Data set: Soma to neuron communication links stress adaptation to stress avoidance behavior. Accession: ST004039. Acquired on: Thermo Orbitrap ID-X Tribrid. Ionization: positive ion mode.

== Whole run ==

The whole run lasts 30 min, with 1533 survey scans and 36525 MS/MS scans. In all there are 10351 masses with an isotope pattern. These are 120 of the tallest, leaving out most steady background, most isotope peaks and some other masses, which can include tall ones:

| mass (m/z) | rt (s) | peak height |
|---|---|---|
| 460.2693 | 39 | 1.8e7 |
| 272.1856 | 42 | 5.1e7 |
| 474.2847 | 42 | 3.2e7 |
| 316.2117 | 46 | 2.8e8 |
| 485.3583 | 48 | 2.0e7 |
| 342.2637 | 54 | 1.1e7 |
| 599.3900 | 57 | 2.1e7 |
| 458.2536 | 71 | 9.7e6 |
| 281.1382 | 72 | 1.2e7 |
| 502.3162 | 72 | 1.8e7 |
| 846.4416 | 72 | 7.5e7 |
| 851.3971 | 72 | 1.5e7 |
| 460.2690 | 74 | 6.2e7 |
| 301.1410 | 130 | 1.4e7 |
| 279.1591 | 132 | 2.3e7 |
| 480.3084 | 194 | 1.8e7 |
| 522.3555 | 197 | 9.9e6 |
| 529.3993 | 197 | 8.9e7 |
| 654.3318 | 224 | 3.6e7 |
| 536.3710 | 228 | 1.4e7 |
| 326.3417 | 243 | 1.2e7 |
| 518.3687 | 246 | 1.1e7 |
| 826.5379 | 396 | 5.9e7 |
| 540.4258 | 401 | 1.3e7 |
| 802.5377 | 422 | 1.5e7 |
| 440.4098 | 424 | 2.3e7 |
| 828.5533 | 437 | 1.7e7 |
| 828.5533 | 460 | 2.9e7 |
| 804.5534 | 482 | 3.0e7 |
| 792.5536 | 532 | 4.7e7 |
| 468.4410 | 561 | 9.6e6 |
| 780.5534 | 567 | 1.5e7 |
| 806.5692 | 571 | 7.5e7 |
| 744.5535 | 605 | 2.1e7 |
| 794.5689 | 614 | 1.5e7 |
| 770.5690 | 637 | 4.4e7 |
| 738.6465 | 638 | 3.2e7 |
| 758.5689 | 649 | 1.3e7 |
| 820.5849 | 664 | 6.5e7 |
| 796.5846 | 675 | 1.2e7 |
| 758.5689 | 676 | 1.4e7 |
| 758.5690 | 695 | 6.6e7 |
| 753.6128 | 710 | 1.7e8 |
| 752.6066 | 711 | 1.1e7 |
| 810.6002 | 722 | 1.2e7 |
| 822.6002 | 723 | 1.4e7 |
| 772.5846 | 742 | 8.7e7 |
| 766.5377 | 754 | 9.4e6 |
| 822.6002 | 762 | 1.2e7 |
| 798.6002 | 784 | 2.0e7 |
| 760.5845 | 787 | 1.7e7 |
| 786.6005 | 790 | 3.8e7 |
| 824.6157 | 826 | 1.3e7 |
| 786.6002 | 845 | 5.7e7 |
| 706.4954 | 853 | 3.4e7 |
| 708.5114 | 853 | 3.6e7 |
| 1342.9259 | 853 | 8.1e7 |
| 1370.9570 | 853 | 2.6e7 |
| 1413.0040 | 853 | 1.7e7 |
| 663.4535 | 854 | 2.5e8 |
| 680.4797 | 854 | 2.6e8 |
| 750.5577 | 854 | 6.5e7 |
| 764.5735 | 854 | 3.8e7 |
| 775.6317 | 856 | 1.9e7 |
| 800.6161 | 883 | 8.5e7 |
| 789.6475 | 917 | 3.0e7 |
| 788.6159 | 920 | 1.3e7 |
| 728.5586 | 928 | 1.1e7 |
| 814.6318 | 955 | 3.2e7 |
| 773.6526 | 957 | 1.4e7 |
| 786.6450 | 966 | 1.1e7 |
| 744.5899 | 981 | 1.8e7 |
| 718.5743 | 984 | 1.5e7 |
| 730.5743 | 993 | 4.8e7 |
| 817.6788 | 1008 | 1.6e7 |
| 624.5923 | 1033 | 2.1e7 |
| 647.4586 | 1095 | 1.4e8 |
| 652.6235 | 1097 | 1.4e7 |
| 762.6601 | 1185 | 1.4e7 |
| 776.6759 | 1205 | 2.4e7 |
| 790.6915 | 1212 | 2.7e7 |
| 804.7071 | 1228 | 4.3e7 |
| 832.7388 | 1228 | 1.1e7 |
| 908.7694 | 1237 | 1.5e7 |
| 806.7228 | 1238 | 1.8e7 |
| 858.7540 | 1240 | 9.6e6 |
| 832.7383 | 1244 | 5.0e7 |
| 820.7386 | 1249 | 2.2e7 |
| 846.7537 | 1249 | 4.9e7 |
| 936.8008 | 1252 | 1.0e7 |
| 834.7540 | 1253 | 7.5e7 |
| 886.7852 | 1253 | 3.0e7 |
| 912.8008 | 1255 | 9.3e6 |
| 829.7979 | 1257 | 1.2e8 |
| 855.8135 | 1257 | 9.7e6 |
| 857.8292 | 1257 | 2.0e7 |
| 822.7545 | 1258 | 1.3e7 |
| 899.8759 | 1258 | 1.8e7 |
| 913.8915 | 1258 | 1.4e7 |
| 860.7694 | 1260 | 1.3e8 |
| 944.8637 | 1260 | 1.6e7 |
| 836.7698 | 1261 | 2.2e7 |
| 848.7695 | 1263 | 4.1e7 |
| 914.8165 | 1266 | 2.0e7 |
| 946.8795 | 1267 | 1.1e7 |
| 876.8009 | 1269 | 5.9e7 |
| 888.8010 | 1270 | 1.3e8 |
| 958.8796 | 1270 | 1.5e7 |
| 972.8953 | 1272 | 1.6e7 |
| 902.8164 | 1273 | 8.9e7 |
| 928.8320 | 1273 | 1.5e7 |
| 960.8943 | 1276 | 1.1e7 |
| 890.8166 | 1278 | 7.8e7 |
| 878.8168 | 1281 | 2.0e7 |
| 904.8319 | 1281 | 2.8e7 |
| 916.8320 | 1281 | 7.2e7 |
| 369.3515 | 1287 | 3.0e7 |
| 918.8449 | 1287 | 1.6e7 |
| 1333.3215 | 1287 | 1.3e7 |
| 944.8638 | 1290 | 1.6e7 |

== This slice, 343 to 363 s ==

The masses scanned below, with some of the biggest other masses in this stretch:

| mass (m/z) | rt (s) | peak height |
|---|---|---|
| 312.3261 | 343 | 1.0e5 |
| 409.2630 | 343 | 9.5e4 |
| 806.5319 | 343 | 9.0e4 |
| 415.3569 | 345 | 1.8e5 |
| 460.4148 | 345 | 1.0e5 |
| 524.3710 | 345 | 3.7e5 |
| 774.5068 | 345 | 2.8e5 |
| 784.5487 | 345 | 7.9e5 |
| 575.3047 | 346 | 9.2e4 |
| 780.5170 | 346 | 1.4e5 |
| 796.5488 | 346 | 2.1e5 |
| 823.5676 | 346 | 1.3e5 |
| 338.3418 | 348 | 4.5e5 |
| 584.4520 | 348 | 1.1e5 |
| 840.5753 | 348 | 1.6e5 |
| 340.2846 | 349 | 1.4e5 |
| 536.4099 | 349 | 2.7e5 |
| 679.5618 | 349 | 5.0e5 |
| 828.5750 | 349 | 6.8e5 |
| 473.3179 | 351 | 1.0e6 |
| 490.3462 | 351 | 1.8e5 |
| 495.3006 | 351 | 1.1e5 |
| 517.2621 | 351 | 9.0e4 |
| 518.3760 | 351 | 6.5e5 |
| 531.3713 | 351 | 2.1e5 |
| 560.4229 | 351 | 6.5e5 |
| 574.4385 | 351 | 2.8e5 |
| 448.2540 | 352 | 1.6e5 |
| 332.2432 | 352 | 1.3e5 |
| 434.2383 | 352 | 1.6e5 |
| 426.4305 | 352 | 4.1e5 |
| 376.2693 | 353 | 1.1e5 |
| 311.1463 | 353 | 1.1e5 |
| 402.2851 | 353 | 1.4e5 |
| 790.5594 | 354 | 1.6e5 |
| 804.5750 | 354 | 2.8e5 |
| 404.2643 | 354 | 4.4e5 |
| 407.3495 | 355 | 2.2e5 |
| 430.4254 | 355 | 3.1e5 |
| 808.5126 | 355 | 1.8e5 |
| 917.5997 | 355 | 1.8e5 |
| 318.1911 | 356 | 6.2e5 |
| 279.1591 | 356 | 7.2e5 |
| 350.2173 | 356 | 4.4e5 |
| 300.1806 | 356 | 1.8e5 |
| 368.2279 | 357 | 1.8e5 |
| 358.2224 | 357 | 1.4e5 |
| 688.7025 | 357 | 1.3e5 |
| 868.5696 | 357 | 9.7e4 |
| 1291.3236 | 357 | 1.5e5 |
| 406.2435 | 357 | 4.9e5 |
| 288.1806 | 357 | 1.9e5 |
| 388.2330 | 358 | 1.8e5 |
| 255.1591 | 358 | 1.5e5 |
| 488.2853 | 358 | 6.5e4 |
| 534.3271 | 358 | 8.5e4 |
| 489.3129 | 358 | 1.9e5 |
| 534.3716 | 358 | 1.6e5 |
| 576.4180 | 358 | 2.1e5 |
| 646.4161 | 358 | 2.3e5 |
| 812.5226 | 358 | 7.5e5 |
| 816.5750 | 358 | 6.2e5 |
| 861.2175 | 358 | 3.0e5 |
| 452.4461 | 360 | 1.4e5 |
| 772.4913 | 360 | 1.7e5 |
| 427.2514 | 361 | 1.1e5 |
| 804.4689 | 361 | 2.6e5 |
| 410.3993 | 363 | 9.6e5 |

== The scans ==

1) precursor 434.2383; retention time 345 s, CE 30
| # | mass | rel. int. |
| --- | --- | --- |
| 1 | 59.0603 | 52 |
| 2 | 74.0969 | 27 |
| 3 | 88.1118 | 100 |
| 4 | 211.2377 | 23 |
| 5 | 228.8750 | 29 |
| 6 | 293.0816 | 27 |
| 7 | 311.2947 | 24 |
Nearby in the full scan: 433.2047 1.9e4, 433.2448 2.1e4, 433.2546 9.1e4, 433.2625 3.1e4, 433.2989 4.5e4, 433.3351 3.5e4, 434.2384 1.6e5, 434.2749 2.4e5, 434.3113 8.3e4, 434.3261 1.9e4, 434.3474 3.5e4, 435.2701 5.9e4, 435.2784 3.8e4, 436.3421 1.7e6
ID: Low-mass fragments fit 88.1118 C5H14N+, 59.0603 C2H7N2+. The spectrum may be mixed.

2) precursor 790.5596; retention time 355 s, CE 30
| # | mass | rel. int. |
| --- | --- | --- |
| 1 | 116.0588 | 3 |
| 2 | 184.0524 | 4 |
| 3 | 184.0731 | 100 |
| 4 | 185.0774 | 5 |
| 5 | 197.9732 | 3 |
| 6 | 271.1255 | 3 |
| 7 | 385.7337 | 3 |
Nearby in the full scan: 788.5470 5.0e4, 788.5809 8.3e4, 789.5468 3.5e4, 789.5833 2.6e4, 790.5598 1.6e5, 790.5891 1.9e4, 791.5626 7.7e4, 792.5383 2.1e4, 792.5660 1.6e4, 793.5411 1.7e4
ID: Tentatively the lipid PC 34:2;O2 (C42H80NO10P, [M+H]+). (p = 0.69).
Assigned peaks: 184.0731 = C5H15NO4P+

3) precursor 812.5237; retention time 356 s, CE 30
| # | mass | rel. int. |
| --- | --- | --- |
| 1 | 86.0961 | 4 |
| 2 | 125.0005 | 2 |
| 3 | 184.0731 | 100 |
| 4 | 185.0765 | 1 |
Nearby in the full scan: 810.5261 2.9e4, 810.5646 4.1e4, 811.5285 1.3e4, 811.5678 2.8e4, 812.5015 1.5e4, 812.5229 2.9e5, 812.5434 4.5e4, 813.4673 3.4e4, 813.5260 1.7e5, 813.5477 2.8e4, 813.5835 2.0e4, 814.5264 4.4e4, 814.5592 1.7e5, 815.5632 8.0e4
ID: Tentative composition C47H75NO8P+.
Assigned peaks: 184.0731 = C5H15NO4P+

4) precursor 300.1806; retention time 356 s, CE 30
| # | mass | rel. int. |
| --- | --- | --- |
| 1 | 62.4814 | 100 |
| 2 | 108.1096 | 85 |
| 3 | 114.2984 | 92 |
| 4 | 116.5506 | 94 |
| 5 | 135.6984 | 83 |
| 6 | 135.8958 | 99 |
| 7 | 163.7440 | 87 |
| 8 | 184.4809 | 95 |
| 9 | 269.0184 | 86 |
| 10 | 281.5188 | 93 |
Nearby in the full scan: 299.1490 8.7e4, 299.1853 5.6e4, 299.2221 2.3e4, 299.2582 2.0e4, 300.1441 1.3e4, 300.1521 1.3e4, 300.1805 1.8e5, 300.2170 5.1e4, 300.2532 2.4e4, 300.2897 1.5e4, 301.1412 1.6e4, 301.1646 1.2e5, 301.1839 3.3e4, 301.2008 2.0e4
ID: Tentative composition C15H26NO5+. A better scan would help confirm this. Some main peaks are unassigned, so the spectrum may be mixed.

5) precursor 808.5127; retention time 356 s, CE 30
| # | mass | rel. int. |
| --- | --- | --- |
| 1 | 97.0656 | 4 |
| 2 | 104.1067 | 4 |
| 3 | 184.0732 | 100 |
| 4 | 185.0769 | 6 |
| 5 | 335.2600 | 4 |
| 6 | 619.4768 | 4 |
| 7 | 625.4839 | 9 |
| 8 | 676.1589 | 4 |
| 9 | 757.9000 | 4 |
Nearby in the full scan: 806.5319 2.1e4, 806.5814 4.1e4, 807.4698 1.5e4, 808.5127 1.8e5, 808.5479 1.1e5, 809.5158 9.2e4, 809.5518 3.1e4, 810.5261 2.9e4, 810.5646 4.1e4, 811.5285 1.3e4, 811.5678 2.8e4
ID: C44H75NO10P+; most likely C44H74NO10P as [M+H]+. No structure assigned. (p = 0.87). Likely class: Glycerophospholipids.
Assigned peaks: 104.1067 = C5H14NO+ | 184.0732 = C5H15NO4P+

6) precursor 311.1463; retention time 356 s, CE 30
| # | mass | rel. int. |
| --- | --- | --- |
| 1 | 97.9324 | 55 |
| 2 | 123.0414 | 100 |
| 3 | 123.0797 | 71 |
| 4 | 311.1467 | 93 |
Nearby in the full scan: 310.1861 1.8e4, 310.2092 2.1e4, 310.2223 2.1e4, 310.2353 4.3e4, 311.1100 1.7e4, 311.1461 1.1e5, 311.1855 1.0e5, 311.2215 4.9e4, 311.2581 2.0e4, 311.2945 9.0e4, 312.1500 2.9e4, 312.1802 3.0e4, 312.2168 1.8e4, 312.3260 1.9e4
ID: Tentative composition C14H24NaO6+. This ion alone may not settle the call. (p = 0.73) The spectrum may be mixed.
Assigned peaks: 123.0414 = C5H8NaO2+ (loss of C9H16O4) | 123.0797 = C8H11O+ (loss of C6H13NaO5) | 311.1467 = C14H24NaO6+ precursor

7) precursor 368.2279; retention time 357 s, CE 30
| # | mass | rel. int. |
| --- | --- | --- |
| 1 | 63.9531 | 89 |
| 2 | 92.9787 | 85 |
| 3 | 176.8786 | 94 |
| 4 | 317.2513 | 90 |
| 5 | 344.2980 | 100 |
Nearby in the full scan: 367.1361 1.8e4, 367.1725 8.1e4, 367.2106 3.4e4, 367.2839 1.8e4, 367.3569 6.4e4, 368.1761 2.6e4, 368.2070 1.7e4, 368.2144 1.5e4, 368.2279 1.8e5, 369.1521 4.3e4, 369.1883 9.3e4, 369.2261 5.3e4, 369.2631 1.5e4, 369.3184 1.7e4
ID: Tentative composition C16H34NO8+. This ion alone may not settle the call. Some main peaks are unassigned, so the spectrum may be mixed.

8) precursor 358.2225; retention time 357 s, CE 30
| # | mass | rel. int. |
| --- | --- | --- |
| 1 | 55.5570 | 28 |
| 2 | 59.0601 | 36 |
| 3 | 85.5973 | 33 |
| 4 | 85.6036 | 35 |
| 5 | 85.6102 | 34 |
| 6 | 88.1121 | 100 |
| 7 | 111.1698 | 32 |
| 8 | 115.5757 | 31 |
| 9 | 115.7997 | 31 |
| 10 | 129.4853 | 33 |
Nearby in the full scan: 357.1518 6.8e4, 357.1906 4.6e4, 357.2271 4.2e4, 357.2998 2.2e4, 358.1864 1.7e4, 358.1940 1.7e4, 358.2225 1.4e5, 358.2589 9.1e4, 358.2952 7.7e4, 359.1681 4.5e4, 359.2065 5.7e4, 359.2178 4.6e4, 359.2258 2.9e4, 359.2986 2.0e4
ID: Tentative composition C18H32NO6+. A better scan would help confirm this. Some main peaks are unassigned, so the spectrum may be mixed. The spectrum may be mixed.

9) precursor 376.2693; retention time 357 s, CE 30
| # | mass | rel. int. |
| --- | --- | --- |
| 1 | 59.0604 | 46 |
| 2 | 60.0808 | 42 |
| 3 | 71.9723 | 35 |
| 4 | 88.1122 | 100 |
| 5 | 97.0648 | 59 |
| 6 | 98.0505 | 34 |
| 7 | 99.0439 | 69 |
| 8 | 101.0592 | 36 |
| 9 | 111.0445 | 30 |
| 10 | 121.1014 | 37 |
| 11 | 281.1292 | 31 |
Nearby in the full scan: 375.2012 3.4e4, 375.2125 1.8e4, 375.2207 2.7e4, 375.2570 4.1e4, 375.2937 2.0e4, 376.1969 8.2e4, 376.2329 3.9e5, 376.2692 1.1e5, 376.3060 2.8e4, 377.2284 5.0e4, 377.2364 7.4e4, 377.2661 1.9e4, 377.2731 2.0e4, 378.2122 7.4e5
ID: Tentative composition C19H38NO6+. A better scan would help confirm this. (p = 0.90) The spectrum may be mixed.
Assigned peaks: 60.0808 = C3H10N+ | 88.1122 = C5H14N+ | 97.0648 = C6H9O+ | 99.0439 = C5H7O2+ | 101.0592 = C5H9O2+ | 111.0445 = C6H7O2+ | 121.1014 = C9H13+

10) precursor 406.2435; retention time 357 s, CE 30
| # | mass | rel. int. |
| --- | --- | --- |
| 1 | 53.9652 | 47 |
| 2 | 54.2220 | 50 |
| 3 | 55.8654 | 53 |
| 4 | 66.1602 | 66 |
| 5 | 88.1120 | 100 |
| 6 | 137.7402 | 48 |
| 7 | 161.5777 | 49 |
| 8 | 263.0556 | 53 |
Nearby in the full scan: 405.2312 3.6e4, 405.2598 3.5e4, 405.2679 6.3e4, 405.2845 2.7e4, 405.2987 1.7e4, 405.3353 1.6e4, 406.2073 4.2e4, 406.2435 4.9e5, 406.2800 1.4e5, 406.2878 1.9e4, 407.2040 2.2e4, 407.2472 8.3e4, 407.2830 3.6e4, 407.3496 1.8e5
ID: Tentative composition C19H36NO8+. A better scan would help confirm this. Some main peaks are unassigned, so the spectrum may be mixed.

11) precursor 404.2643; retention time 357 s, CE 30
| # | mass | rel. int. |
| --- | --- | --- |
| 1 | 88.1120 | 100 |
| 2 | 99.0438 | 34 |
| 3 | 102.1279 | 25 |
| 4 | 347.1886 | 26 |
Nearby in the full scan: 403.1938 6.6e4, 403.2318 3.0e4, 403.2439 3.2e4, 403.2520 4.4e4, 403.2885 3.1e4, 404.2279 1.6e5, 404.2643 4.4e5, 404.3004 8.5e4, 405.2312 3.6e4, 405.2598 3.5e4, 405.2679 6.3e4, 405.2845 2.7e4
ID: Tentative composition C20H38NO7+. A better scan would help confirm this. (p = 0.85).
Assigned peaks: 88.1120 = C5H14N+ | 99.0438 = C5H7O2+ | 102.1279 = C6H16N+

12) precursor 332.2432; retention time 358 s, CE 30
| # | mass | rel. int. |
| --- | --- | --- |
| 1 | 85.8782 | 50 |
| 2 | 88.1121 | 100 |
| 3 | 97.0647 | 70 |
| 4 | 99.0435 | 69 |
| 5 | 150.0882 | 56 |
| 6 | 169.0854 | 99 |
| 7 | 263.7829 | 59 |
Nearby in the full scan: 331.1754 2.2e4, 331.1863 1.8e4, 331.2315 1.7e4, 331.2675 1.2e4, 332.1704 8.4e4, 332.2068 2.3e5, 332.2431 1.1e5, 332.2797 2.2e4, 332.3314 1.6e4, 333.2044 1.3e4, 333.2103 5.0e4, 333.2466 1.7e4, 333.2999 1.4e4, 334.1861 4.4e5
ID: Tentative composition C17H34NO5+. (p = 0.83) The spectrum may be mixed.
Assigned peaks: 88.1121 = C5H14N+ | 97.0647 = C6H9O+ | 99.0435 = C5H7O2+ | 169.0854 = C9H13O3+

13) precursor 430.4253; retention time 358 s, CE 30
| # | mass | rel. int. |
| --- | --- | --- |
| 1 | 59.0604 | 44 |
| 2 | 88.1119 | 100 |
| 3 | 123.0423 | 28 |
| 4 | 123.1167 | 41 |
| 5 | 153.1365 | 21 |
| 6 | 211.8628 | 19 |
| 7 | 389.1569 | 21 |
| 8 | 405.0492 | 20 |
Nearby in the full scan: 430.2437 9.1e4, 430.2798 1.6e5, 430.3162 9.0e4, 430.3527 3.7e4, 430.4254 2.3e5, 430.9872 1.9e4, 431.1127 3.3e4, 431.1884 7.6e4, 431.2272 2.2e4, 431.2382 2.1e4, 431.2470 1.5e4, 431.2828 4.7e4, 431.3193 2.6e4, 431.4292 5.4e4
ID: Tentative composition C26H56NO3+. A better scan would help confirm this. Some main peaks are unassigned, so the spectrum may be mixed. The spectrum may be mixed.

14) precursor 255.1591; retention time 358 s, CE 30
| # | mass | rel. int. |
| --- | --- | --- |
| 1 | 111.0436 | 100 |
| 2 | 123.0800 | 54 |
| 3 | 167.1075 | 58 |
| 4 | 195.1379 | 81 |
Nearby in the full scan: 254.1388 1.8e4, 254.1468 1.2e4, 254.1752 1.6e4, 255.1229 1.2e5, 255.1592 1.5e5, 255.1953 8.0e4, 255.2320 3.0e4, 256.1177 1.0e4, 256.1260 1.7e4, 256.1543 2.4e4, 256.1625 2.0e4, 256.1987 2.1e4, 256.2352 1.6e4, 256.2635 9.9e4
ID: The ion is C14H23O4+. (p = 0.93).
Assigned peaks: 111.0436 = C6H7O2+ (loss of C8H16O2) | 123.0800 = C8H11O+ (loss of C6H12O3) | 195.1379 = C12H19O2+ (loss of C2H4O2)
Chance of each structure for C14H22O4 [M+H]+: CCOC1CC2C(=O)CC(C)(C)CC12OC(C)=O: 0.18 | other: 0.82

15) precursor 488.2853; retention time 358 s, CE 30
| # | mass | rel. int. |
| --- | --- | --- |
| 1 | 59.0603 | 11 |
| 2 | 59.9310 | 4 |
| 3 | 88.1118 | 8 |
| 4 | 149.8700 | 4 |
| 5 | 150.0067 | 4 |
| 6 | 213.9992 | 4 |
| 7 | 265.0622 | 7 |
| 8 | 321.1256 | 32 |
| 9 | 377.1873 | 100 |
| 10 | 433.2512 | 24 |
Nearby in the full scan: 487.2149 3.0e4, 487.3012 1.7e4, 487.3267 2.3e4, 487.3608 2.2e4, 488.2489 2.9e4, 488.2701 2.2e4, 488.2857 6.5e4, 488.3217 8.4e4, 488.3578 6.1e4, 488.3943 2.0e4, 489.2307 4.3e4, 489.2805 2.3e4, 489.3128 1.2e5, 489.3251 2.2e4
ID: Low-mass fragments fit 88.1118 C5H14N+, 59.0603 C2H7N2+. The spectrum may be mixed.

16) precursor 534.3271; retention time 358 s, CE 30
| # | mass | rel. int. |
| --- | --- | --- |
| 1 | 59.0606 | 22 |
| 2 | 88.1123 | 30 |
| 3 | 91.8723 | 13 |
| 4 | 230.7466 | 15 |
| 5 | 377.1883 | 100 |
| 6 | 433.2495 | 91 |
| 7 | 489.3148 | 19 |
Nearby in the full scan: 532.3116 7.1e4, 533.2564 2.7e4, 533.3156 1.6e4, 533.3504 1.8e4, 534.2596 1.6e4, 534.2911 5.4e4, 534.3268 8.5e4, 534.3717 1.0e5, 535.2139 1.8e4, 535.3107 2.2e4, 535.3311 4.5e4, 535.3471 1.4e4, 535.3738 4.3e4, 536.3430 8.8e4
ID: Low-mass fragments fit 88.1123 C5H14N+, 59.0606 C2H7N2+. The spectrum may be mixed.

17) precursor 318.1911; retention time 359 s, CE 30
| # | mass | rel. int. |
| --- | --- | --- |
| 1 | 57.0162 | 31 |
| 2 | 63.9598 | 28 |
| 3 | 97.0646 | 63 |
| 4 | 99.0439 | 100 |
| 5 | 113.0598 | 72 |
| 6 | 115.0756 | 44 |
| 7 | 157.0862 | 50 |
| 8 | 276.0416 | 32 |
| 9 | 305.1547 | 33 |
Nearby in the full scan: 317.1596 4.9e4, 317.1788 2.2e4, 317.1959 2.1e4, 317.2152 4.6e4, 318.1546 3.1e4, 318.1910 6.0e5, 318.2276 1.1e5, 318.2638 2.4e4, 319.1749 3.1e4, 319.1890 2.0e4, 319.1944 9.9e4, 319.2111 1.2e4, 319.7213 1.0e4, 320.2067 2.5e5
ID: Tentative composition C15H28NO6+. (p = 0.87).
Assigned peaks: 97.0646 = C6H9O+ | 99.0439 = C5H7O2+ | 113.0598 = C6H9O2+ | 115.0756 = C6H11O2+ | 157.0862 = C8H13O3+ (loss of C7H15NO3)

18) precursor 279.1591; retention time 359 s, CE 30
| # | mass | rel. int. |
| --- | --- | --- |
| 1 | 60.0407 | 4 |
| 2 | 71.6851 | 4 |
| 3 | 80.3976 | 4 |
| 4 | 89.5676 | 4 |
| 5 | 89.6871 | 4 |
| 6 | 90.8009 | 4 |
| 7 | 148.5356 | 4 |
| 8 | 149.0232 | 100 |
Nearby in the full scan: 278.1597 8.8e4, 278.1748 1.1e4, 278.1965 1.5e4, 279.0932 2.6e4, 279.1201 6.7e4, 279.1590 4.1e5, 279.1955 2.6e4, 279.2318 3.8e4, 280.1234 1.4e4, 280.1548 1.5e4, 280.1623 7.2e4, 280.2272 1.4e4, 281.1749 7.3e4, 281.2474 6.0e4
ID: The ion is C16H23O4+. (p = 0.98). Likely class: Benzene and substituted derivatives. A better scan would help confirm this.
Assigned peaks: 149.0232 = C8H5O3+ (loss of C8H18O)
Chance of each structure for C16H22O4 [M+H]+: Dibutyl phthalate, CCCCOC(=O)c1ccccc1C(=O)OCCCC: 0.29 | Diisobutyl phthalate, CC(C)COC(=O)c1ccccc1C(=O)OCC(C)C: 0.08 | Octyl hydrogen phthalate, CCCCCCCCOC(=O)c1ccccc1C(=O)O: 0.05 | other: 0.58

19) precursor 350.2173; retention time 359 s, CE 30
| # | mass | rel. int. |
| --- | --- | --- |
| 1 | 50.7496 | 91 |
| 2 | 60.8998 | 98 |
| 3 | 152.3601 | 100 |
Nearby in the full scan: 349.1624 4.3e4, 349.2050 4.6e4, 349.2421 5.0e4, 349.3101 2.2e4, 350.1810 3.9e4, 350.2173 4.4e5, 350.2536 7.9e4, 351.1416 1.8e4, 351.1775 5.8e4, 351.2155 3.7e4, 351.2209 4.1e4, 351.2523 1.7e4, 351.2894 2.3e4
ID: The ion is C16H32NO7+. A better scan would help confirm this. Some main peaks are unassigned, so the spectrum may be mixed.

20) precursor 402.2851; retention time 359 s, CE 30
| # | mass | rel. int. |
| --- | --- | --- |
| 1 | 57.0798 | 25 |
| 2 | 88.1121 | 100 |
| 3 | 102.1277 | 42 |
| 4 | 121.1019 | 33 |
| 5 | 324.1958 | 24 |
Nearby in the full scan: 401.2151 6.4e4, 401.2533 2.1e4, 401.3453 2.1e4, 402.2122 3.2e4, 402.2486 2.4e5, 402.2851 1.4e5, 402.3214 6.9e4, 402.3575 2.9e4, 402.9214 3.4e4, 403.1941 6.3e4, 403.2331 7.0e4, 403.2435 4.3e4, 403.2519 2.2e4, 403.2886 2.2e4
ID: Tentative composition C21H40NO6+. (p = 0.60) The spectrum may be mixed.
Assigned peaks: 88.1121 = C5H14N+ | 102.1277 = C6H16N+ | 121.1019 = C9H13+

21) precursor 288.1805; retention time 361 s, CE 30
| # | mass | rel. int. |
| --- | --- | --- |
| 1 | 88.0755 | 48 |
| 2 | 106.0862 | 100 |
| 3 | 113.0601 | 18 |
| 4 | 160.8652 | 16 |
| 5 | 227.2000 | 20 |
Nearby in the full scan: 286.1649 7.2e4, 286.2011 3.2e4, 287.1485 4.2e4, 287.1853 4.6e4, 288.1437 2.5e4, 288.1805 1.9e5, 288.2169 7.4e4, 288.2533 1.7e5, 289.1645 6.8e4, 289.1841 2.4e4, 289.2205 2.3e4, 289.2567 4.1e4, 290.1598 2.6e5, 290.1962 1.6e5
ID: The ion is C14H26NO5+. A better scan would help confirm this. (p = 0.96) The spectrum may be mixed.
Assigned peaks: 88.0755 = C4H10NO+ | 106.0862 = C4H12NO2+ (loss of C10H14O3) | 113.0601 = C6H9O2+ (loss of C8H17NO3)

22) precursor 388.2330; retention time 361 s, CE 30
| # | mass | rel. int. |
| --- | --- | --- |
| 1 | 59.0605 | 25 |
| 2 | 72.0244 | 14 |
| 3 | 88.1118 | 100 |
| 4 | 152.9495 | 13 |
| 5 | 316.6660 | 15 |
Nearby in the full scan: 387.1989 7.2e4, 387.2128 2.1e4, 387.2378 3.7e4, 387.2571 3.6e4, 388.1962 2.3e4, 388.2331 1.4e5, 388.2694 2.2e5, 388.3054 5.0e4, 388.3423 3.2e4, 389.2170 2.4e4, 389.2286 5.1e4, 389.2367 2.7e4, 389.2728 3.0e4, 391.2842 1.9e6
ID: Tentative composition C19H34NO7+. A better scan would help confirm this. (p = 0.85) The spectrum may be mixed.
Assigned peaks: 88.1118 = C5H14N+

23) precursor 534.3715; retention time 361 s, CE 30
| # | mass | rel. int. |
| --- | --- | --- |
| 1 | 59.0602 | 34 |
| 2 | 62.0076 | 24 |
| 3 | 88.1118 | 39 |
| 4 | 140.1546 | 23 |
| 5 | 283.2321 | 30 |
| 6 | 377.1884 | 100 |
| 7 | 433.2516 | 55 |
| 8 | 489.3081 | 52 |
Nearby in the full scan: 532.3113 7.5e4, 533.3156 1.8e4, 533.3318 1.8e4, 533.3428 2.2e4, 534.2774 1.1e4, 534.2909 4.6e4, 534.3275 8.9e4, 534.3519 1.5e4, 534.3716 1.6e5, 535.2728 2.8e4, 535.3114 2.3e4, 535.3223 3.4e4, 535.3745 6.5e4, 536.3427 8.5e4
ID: Low-mass fragments fit 88.1118 C5H14N+, 59.0602 C2H7N2+. The spectrum may be mixed.

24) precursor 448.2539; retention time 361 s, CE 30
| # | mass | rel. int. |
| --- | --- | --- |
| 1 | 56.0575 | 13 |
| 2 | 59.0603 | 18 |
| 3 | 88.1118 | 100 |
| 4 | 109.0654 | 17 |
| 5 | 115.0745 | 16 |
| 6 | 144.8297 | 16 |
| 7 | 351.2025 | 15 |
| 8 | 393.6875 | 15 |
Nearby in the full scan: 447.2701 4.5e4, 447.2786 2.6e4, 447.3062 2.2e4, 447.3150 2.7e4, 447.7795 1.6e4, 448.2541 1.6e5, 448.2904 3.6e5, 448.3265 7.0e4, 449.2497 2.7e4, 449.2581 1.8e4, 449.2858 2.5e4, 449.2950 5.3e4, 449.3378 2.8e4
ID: Tentative composition C21H38NO9+. A better scan would help confirm this. (p = 0.83) The spectrum may be mixed.
Assigned peaks: 88.1118 = C5H14N+ | 109.0654 = C7H9O+ | 115.0745 = C6H11O2+ | 351.2025 = C19H29NO5+•

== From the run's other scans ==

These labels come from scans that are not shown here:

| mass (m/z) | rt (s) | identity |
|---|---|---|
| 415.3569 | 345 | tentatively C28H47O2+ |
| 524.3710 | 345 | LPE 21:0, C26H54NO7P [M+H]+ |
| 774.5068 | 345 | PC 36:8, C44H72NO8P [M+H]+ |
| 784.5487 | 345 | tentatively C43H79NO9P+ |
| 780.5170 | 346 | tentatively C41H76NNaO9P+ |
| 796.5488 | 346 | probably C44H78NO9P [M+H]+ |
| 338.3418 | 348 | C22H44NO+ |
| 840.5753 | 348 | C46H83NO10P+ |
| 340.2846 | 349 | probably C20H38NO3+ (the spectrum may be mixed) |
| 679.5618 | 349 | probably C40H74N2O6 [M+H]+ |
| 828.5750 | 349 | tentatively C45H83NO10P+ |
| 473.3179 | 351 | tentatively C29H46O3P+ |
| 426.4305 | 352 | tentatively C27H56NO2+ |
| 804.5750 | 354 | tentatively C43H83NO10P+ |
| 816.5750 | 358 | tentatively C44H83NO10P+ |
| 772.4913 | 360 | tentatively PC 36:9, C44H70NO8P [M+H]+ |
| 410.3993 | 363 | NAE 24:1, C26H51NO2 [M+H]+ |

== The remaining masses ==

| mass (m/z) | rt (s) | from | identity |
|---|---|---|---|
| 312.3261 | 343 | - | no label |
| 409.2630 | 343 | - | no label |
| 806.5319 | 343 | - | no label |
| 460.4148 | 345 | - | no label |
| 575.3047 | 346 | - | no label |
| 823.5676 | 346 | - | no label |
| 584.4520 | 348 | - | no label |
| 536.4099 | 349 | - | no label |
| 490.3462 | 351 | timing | probably [M+NH4]+ of the molecule that gives 473.3179 (tentatively C29H45O3P) |
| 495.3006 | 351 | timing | probably [M+Na]+ of the molecule that gives 473.3179 (tentatively C29H45O3P) |
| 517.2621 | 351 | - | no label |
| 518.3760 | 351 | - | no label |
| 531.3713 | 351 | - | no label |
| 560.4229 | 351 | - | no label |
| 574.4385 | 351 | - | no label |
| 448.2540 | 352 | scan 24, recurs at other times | tentatively C21H38NO9+ (the spectrum may be mixed) (perhaps background, or a peak's tail) |
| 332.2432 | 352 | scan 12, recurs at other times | tentatively C17H34NO5+ (the spectrum may be mixed) (perhaps background, or a peak's tail) |
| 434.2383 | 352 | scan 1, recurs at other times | no label (perhaps background, or a peak's tail) |
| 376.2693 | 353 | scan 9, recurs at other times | tentatively C19H38NO6+ (the spectrum may be mixed) (perhaps background, or a peak's tail) |
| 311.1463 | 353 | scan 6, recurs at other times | tentatively C14H24NaO6+ (the spectrum may be mixed) (perhaps background, or a peak's tail) |
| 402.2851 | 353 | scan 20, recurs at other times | tentatively C21H40NO6+ (the spectrum may be mixed) (perhaps background, or a peak's tail) |
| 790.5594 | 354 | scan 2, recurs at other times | tentatively PC 34:2;O2, C42H80NO10P [M+H]+ (perhaps background, or a peak's tail) |
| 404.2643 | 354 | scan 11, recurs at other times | tentatively C20H38NO7+ (perhaps background, or a peak's tail) |
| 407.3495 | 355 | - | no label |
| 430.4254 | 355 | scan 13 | tentatively C26H56NO3+ (the spectrum may be mixed) |
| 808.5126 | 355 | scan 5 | probably C44H74NO10P [M+H]+ |
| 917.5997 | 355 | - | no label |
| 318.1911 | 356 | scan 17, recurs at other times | tentatively C15H28NO6+ (perhaps background, or a peak's tail) |
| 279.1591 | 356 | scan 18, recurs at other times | probably C16H23O4+ (perhaps background, or a peak's tail) |
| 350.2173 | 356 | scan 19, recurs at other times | probably C16H32NO7+ (the spectrum may be mixed) (perhaps background, or a peak's tail) |
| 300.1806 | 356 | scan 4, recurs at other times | tentatively C15H26NO5+ (the spectrum may be mixed) (perhaps background, or a peak's tail) |
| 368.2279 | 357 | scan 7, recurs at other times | tentatively C16H34NO8+ (the spectrum may be mixed) (perhaps background, or a peak's tail) |
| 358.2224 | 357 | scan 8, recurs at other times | tentatively C18H32NO6+ (the spectrum may be mixed) (perhaps background, or a peak's tail) |
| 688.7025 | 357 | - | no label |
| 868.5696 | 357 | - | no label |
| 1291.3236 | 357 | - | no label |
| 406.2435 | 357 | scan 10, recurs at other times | tentatively C19H36NO8+ (the spectrum may be mixed) (perhaps background, or a peak's tail) |
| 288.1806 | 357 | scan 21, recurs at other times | probably C14H26NO5+ (the spectrum may be mixed) (perhaps background, or a peak's tail) |
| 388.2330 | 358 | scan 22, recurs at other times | tentatively C19H34NO7+ (the spectrum may be mixed) (perhaps background, or a peak's tail) |
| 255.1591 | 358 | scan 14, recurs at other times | C14H23O4+ (perhaps background, or a peak's tail) |
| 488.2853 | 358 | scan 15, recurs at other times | no label (perhaps background, or a peak's tail) |
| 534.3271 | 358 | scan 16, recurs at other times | no label (perhaps background, or a peak's tail) |
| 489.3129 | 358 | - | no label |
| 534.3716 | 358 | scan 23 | no label |
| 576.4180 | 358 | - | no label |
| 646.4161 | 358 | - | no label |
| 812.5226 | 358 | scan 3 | tentatively C47H75NO8P+ |
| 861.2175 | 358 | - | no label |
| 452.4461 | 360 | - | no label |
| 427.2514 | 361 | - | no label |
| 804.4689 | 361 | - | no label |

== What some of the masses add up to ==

- At 351 s, 3 masses probably come from one molecule, C29H45O3P: 473.3179 [M+H]+, 495.3006 [M+Na]+ and 490.3462 [M+NH4]+.